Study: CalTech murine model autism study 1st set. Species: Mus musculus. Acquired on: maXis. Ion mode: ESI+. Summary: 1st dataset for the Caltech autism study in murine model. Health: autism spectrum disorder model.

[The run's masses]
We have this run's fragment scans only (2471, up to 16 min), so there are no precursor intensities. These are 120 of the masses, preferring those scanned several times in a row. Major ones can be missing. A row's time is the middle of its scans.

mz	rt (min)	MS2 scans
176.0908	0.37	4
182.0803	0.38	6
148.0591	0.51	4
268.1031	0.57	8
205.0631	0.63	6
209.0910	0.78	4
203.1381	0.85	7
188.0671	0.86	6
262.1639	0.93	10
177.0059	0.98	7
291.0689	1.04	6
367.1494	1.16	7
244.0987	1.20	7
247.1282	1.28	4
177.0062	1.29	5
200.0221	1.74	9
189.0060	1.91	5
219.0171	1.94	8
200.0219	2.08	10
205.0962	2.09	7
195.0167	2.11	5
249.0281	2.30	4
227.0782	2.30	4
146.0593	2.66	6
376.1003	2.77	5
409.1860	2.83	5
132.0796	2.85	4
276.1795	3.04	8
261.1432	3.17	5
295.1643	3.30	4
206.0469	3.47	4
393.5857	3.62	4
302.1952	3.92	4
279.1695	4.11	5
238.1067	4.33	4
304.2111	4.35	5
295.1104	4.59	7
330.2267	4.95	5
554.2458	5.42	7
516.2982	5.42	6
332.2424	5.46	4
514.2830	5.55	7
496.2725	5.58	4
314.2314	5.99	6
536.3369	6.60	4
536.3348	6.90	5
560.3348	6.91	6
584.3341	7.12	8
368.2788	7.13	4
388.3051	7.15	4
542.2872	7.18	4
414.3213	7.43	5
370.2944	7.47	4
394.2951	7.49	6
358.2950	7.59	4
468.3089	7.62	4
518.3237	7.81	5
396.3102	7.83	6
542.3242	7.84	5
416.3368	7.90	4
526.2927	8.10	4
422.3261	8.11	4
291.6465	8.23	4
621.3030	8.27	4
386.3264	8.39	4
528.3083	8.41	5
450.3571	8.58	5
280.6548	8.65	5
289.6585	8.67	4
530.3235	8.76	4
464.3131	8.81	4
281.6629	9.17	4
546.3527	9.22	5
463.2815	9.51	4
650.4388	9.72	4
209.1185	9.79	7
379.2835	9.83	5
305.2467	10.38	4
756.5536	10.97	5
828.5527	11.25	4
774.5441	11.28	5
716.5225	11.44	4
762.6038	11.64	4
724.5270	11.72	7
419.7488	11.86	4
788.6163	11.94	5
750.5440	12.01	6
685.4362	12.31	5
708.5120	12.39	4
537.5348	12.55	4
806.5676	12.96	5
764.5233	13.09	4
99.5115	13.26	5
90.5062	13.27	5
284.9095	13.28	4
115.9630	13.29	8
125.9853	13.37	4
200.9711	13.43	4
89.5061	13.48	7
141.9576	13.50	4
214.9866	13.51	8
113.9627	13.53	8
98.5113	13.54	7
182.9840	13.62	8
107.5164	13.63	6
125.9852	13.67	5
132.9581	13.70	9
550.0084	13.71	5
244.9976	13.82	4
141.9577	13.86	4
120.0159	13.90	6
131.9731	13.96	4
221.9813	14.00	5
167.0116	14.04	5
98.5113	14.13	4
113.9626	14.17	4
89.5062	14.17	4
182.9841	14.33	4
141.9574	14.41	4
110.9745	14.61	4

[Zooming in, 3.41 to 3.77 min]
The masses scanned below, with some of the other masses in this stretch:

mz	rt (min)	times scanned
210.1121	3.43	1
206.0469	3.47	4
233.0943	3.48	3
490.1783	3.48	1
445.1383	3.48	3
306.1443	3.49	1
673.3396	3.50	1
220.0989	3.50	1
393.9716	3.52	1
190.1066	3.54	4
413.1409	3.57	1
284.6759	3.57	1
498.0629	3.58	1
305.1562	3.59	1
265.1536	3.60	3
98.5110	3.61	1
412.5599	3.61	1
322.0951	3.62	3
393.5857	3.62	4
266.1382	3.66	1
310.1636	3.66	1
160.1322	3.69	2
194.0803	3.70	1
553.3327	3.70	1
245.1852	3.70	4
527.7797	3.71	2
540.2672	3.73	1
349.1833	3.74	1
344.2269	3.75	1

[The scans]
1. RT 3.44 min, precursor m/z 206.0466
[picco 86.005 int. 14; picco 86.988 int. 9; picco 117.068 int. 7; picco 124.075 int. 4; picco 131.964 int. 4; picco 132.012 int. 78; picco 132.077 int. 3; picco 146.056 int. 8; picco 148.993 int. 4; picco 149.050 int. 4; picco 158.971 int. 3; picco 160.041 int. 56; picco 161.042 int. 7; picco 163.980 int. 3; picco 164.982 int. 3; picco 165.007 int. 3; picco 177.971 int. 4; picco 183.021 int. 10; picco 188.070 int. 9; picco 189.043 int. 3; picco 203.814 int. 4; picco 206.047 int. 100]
Likely formula C7H11NO4S ([M+H]+, ion C7H12NO4S+).

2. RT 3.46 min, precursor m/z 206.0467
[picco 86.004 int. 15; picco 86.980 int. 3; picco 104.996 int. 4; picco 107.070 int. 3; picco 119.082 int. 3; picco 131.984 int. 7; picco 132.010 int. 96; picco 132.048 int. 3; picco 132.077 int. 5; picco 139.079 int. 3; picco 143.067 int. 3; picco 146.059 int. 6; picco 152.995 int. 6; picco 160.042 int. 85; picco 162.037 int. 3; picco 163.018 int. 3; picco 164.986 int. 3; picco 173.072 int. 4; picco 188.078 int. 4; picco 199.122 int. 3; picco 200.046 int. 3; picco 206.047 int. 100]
Likely formula C7H11NO4S ([M+H]+, ion C7H12NO4S+). Confidence 0.91. Likely class: Carboxylic acids and derivatives.
Possible structures for C7H11NO4S [M+H]+ (probability):
  2-ethoxycarbonyl-1,3-thiazolidine-4-carboxylic acid, CCOC(=O)C1NC(C(=O)O)CS1 18%
  CC(C(=O)O)C1NC(C(=O)O)CS1 (in silico) 9%
  not listed 73%
Peaks:
  86.004 C3H4NS+
  132.010 C4H6NO2S+
  160.042 C6H10NO2S+
  206.047 C7H12NO4S+ (precursor)

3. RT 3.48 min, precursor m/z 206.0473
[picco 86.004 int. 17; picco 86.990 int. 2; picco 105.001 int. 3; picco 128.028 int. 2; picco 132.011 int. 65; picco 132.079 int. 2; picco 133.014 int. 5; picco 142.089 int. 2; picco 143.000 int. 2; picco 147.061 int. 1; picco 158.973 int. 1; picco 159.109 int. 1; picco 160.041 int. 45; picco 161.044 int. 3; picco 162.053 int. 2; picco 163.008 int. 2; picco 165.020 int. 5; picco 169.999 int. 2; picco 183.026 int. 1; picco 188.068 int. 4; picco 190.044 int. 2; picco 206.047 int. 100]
Likely formula C7H11NO4S ([M+H]+, ion C7H12NO4S+). Confidence 0.93. Likely class: Carboxylic acids and derivatives.
Possible structures for C7H11NO4S [M+H]+ (probability):
  2-ethoxycarbonyl-1,3-thiazolidine-4-carboxylic acid, CCOC(=O)C1NC(C(=O)O)CS1 18%
  CC(C(=O)O)C1NC(C(=O)O)CS1 (in silico) 9%
  not listed 73%
Peaks:
  86.004 C3H4NS+
  132.011 C4H6NO2S+
  160.041 C6H10NO2S+
  165.020 C5H9O4S+
  206.047 C7H12NO4S+ (precursor)

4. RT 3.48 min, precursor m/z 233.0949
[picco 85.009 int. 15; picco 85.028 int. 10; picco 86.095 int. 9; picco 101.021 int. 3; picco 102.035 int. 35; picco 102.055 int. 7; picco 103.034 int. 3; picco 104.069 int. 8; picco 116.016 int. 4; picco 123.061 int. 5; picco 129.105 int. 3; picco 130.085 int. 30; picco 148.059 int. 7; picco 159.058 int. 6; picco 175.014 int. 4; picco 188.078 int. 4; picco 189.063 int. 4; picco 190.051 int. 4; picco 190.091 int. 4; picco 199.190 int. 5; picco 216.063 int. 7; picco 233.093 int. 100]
Likely formula C9H16N2O3S ([M+H]+, ion C9H17N2O3S+). Confidence 0.79.
Peaks:
  85.009 C4H5S+
  85.028 C4H5O2+
  86.095 C5H12N+
  102.055 C4H8NO2+
  104.069 C4H10NO2+
  116.016 C4H6NOS+
  130.085 C6H12NO2+
  159.058 C6H11N2OS+
  190.051 C7H12NO3S+
  233.093 C9H17N2O3S+ (precursor)

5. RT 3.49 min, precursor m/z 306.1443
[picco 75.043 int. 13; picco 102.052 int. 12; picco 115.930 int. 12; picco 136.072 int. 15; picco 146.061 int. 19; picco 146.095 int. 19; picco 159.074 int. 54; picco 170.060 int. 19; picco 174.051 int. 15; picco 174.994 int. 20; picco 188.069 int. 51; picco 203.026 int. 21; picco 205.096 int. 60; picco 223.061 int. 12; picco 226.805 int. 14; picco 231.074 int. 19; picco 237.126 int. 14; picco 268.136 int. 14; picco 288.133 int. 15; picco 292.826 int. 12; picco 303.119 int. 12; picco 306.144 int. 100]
Best ion formula, uncertain: C15H20N3O4+.

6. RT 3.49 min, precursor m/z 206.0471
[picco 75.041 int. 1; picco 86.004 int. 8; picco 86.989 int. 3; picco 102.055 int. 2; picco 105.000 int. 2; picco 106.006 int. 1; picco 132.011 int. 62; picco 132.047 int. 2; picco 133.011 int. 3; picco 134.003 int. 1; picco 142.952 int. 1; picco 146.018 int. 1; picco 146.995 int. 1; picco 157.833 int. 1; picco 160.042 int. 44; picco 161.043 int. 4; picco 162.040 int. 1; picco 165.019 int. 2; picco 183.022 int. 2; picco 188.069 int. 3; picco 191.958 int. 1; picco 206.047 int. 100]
Likely formula C7H11NO4S ([M+H]+, ion C7H12NO4S+). Confidence 0.94. Likely class: Carboxylic acids and derivatives.
Possible structures for C7H11NO4S [M+H]+ (probability):
  2-ethoxycarbonyl-1,3-thiazolidine-4-carboxylic acid, CCOC(=O)C1NC(C(=O)O)CS1 18%
  CC(C(=O)O)C1NC(C(=O)O)CS1 (in silico) 9%
  not listed 73%
Peaks:
  86.989 C3H3OS+
  132.011 C4H6NO2S+
  160.042 C6H10NO2S+
  206.047 C7H12NO4S+ (precursor)

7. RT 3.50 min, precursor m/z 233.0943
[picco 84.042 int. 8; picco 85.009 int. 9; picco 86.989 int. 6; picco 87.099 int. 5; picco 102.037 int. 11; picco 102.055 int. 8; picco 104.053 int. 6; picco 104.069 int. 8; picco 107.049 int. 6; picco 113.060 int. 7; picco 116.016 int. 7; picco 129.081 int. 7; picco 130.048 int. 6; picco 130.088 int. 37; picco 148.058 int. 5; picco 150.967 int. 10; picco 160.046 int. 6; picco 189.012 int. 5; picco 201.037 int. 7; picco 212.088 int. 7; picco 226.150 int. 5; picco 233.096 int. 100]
By mass alone: 107.049 C7H7O+, 104.069 C4H10NO2+, 102.055 C4H8NO2+. No formula scored well. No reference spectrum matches.

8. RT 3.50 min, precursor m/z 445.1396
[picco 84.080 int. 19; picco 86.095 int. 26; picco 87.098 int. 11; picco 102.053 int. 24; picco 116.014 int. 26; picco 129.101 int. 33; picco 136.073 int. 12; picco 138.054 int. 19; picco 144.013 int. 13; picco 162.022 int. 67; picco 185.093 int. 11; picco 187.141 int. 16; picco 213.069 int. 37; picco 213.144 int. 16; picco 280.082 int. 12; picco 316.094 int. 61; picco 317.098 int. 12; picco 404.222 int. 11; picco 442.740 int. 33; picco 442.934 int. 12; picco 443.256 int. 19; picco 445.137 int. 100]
Mass differences fit C5H7NO3 to 316.094. By mass alone: 86.095 C5H12N+, 84.080 C5H10N+. Possible markers: 86.095 (leucine or isoleucine immonium), 84.080 (lysine or pipecolate immonium). No formula scored well. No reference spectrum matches.

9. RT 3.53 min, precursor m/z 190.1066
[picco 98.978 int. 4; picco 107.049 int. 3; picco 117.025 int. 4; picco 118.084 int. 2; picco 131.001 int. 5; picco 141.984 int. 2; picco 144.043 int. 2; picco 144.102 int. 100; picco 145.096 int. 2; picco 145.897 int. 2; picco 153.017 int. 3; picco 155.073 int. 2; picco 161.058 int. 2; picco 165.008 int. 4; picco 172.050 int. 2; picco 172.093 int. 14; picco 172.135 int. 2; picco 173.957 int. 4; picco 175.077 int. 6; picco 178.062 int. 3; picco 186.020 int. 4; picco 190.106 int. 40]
Composition C8H16NO4+; not identified further. Confidence 0.98. Likely class: Carboxylic acids and derivatives. A better scan would help confirm this.
Peaks:
  144.102 C7H14NO2+
  190.106 C8H16NO4+ (precursor)

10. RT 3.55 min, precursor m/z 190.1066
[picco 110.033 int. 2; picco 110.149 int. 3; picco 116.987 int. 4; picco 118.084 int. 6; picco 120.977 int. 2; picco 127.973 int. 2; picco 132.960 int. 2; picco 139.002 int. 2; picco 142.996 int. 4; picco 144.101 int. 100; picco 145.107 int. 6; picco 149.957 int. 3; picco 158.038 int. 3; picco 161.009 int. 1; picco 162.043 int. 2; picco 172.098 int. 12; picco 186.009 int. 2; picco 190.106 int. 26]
Composition C8H16NO4+; not identified further. Confidence 0.98. Likely class: Carboxylic acids and derivatives. A better scan would help confirm this.
Peaks:
  118.084 C5H12NO2+
  144.101 C7H14NO2+
  190.106 C8H16NO4+ (precursor)

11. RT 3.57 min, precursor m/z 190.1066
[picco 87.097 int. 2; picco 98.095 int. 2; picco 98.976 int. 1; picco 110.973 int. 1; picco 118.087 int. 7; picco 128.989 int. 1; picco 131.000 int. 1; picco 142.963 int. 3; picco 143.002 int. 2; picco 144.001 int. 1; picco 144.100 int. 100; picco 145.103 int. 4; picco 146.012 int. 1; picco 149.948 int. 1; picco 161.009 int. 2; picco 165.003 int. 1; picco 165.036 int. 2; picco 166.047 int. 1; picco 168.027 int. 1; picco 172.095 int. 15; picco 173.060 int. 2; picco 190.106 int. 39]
Composition C8H16NO4+; not identified further. Confidence 0.98. Likely class: Carboxylic acids and derivatives. A better scan would help confirm this.
Peaks:
  144.100 C7H14NO2+
  172.095 C8H14NO3+
  190.106 C8H16NO4+ (precursor)

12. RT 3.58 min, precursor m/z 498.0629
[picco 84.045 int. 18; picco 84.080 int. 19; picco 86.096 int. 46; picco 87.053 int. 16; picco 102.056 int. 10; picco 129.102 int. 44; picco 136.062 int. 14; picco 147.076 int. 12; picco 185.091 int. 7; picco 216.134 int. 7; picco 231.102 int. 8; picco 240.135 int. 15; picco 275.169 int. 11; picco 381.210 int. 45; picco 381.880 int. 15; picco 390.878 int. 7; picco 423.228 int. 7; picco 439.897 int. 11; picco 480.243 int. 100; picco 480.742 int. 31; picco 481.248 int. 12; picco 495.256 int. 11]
By mass alone: 86.096 C5H12N+, 84.080 C5H10N+, 84.045 C4H6NO+. Possible markers: 86.096 (leucine or isoleucine immonium), 84.080 (lysine or pipecolate immonium), 84.045 (glutamate or glutamine fragment). No formula scored well. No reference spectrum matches.

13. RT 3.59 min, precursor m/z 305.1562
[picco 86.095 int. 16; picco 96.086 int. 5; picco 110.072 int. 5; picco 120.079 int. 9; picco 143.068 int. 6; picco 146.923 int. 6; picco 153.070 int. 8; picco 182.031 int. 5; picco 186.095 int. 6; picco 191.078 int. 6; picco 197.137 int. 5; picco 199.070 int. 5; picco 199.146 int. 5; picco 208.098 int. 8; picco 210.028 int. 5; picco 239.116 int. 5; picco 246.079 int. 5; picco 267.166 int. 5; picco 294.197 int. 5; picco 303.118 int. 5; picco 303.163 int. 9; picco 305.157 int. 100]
By mass alone: 86.095 C5H12N+. Possible markers: 86.095 (leucine or isoleucine immonium). No formula scored well. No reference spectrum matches.

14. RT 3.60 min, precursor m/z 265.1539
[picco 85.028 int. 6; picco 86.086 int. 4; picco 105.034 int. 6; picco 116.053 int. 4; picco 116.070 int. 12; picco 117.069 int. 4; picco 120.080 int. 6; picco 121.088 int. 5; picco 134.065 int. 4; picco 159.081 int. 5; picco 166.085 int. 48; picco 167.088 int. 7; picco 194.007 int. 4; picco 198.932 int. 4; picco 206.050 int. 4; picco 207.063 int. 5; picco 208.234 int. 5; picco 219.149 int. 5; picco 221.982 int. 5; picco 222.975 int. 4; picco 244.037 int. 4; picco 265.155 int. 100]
Likely formula C14H20N2O3 ([M+H]+, ion C14H21N2O3+). Confidence 0.92.
Possible structures for C14H20N2O3 [M+H]+ (probability):
  2-(5-aminopentanoylamino)-3-phenylpropanoic acid, NCCCCC(=O)NC(Cc1ccccc1)C(=O)O 20%
  not listed 80%
Peaks:
  85.028 C4H5O2+
  105.034 C7H5O+
  116.070 C5H10NO2+
  117.069 C9H9+
  120.080 C8H10N+
  121.088 C8H11N+•
  166.085 C9H12NO2+
  219.149 C13H19N2O+
  265.155 C14H21N2O3+ (precursor)

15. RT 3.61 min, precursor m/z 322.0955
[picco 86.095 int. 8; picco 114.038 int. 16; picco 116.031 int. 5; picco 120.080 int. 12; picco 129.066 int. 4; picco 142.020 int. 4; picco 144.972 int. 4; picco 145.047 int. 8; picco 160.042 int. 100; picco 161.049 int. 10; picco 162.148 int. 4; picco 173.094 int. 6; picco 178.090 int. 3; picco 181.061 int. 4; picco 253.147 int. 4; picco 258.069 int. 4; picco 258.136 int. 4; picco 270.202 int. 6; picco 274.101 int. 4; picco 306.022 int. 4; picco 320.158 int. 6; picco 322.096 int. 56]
Mass differences fit C6H10O5 to 160.042. By mass alone: 120.080 C8H10N+, 86.095 C5H12N+. No formula scored well. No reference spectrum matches.

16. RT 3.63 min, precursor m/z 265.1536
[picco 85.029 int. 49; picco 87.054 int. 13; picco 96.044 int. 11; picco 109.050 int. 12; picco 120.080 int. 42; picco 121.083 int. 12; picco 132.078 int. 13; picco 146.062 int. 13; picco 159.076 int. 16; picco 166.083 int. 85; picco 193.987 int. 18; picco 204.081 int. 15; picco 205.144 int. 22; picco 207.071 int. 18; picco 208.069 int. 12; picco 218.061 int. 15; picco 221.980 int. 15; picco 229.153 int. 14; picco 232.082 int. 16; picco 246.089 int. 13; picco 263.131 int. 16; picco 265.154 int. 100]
Best ion formula, uncertain: C14H21N2O3+.

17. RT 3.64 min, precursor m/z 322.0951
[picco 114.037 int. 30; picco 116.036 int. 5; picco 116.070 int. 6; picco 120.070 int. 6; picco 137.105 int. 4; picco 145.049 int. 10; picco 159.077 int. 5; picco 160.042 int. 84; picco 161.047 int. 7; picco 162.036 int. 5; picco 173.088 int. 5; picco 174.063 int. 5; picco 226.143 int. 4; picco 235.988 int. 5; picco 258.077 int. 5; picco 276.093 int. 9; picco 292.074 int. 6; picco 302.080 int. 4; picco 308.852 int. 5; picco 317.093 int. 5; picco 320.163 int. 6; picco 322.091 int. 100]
Mass differences fit C6H10O5 to 160.042. By mass alone: 116.070 C5H10NO2+. No formula scored well. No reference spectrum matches.

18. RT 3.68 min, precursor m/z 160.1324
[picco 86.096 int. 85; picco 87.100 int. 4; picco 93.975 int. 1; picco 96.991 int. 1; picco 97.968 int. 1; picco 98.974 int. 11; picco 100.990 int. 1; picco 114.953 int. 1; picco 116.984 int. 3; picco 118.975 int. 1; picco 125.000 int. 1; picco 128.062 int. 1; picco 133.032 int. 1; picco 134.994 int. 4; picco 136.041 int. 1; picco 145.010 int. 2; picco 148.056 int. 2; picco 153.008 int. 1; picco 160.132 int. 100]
Composition C8H18NO2+; not identified further. Confidence 0.99.
Peaks:
  86.096 C5H12N+
  160.132 C8H18NO2+ (precursor)

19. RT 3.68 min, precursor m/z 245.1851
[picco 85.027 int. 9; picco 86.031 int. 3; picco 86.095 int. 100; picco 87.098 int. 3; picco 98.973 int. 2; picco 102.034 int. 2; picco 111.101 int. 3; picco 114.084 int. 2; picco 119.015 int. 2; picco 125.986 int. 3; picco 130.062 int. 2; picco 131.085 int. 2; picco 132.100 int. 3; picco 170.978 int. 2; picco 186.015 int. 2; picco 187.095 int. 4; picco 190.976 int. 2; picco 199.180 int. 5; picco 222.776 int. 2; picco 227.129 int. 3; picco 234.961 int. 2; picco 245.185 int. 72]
Best ion formula, uncertain: C12H25N2O3+. A better scan would help confirm this. Confidence 0.89.
Peaks:
  85.027 C4H5O2+
  86.095 C5H12N+
  199.180 C11H23N2O+
  245.185 C12H25N2O3+ (precursor)

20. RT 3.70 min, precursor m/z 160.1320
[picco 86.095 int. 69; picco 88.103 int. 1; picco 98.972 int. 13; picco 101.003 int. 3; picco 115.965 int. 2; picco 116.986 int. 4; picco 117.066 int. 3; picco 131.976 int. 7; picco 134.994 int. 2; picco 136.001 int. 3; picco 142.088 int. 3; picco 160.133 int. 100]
Composition C8H18NO2+; not identified further. Confidence 0.99.
Peaks:
  86.095 C5H12N+
  160.133 C8H18NO2+ (precursor)

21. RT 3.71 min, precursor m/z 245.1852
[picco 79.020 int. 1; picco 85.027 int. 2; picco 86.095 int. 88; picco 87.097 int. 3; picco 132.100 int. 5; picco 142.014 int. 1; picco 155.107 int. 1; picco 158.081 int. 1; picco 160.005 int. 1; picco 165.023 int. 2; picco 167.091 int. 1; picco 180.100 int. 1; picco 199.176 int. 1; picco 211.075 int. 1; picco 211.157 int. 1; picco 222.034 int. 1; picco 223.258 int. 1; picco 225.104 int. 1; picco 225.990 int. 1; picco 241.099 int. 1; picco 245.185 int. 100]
Best ion formula, uncertain: C12H25N2O3+. A better scan would help confirm this. Confidence 0.90.
Peaks:
  86.095 C5H12N+
  132.100 C6H14NO2+
  245.185 C12H25N2O3+ (precursor)

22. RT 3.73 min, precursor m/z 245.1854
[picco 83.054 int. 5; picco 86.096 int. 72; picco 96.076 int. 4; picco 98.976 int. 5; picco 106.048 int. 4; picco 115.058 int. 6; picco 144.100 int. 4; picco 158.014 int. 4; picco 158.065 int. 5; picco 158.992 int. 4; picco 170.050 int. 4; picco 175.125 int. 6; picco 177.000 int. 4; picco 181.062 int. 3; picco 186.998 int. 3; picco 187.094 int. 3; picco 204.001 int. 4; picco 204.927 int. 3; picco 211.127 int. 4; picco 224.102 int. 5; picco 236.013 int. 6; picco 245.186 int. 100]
By mass alone: 86.096 C5H12N+. Possible markers: 86.096 (leucine or isoleucine immonium). Formula candidates: C12H25N2O3+ 0.12. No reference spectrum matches.

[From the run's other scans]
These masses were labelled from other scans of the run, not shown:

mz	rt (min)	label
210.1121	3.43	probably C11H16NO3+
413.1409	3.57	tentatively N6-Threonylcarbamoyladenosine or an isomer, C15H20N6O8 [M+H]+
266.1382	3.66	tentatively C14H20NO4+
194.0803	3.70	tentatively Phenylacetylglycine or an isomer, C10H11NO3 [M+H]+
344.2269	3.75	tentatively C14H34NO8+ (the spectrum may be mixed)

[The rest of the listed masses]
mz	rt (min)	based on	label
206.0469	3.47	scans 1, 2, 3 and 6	probably C7H11NO4S [M+H]+
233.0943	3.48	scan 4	probably C9H16N2O3S [M+H]+
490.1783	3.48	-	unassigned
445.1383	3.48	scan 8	unassigned
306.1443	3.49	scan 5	tentatively C15H20N3O4+
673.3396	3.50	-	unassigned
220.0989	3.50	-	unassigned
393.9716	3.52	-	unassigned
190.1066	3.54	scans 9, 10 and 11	probably C8H16NO4+
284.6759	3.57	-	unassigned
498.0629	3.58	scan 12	unassigned
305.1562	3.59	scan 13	unassigned
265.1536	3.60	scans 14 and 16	probably C14H20N2O3 [M+H]+
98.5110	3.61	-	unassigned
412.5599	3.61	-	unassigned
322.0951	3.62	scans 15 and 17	unassigned
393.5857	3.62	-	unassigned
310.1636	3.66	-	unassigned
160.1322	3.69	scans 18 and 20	C8H18NO2+
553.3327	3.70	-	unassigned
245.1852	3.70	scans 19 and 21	tentatively C12H25N2O3+
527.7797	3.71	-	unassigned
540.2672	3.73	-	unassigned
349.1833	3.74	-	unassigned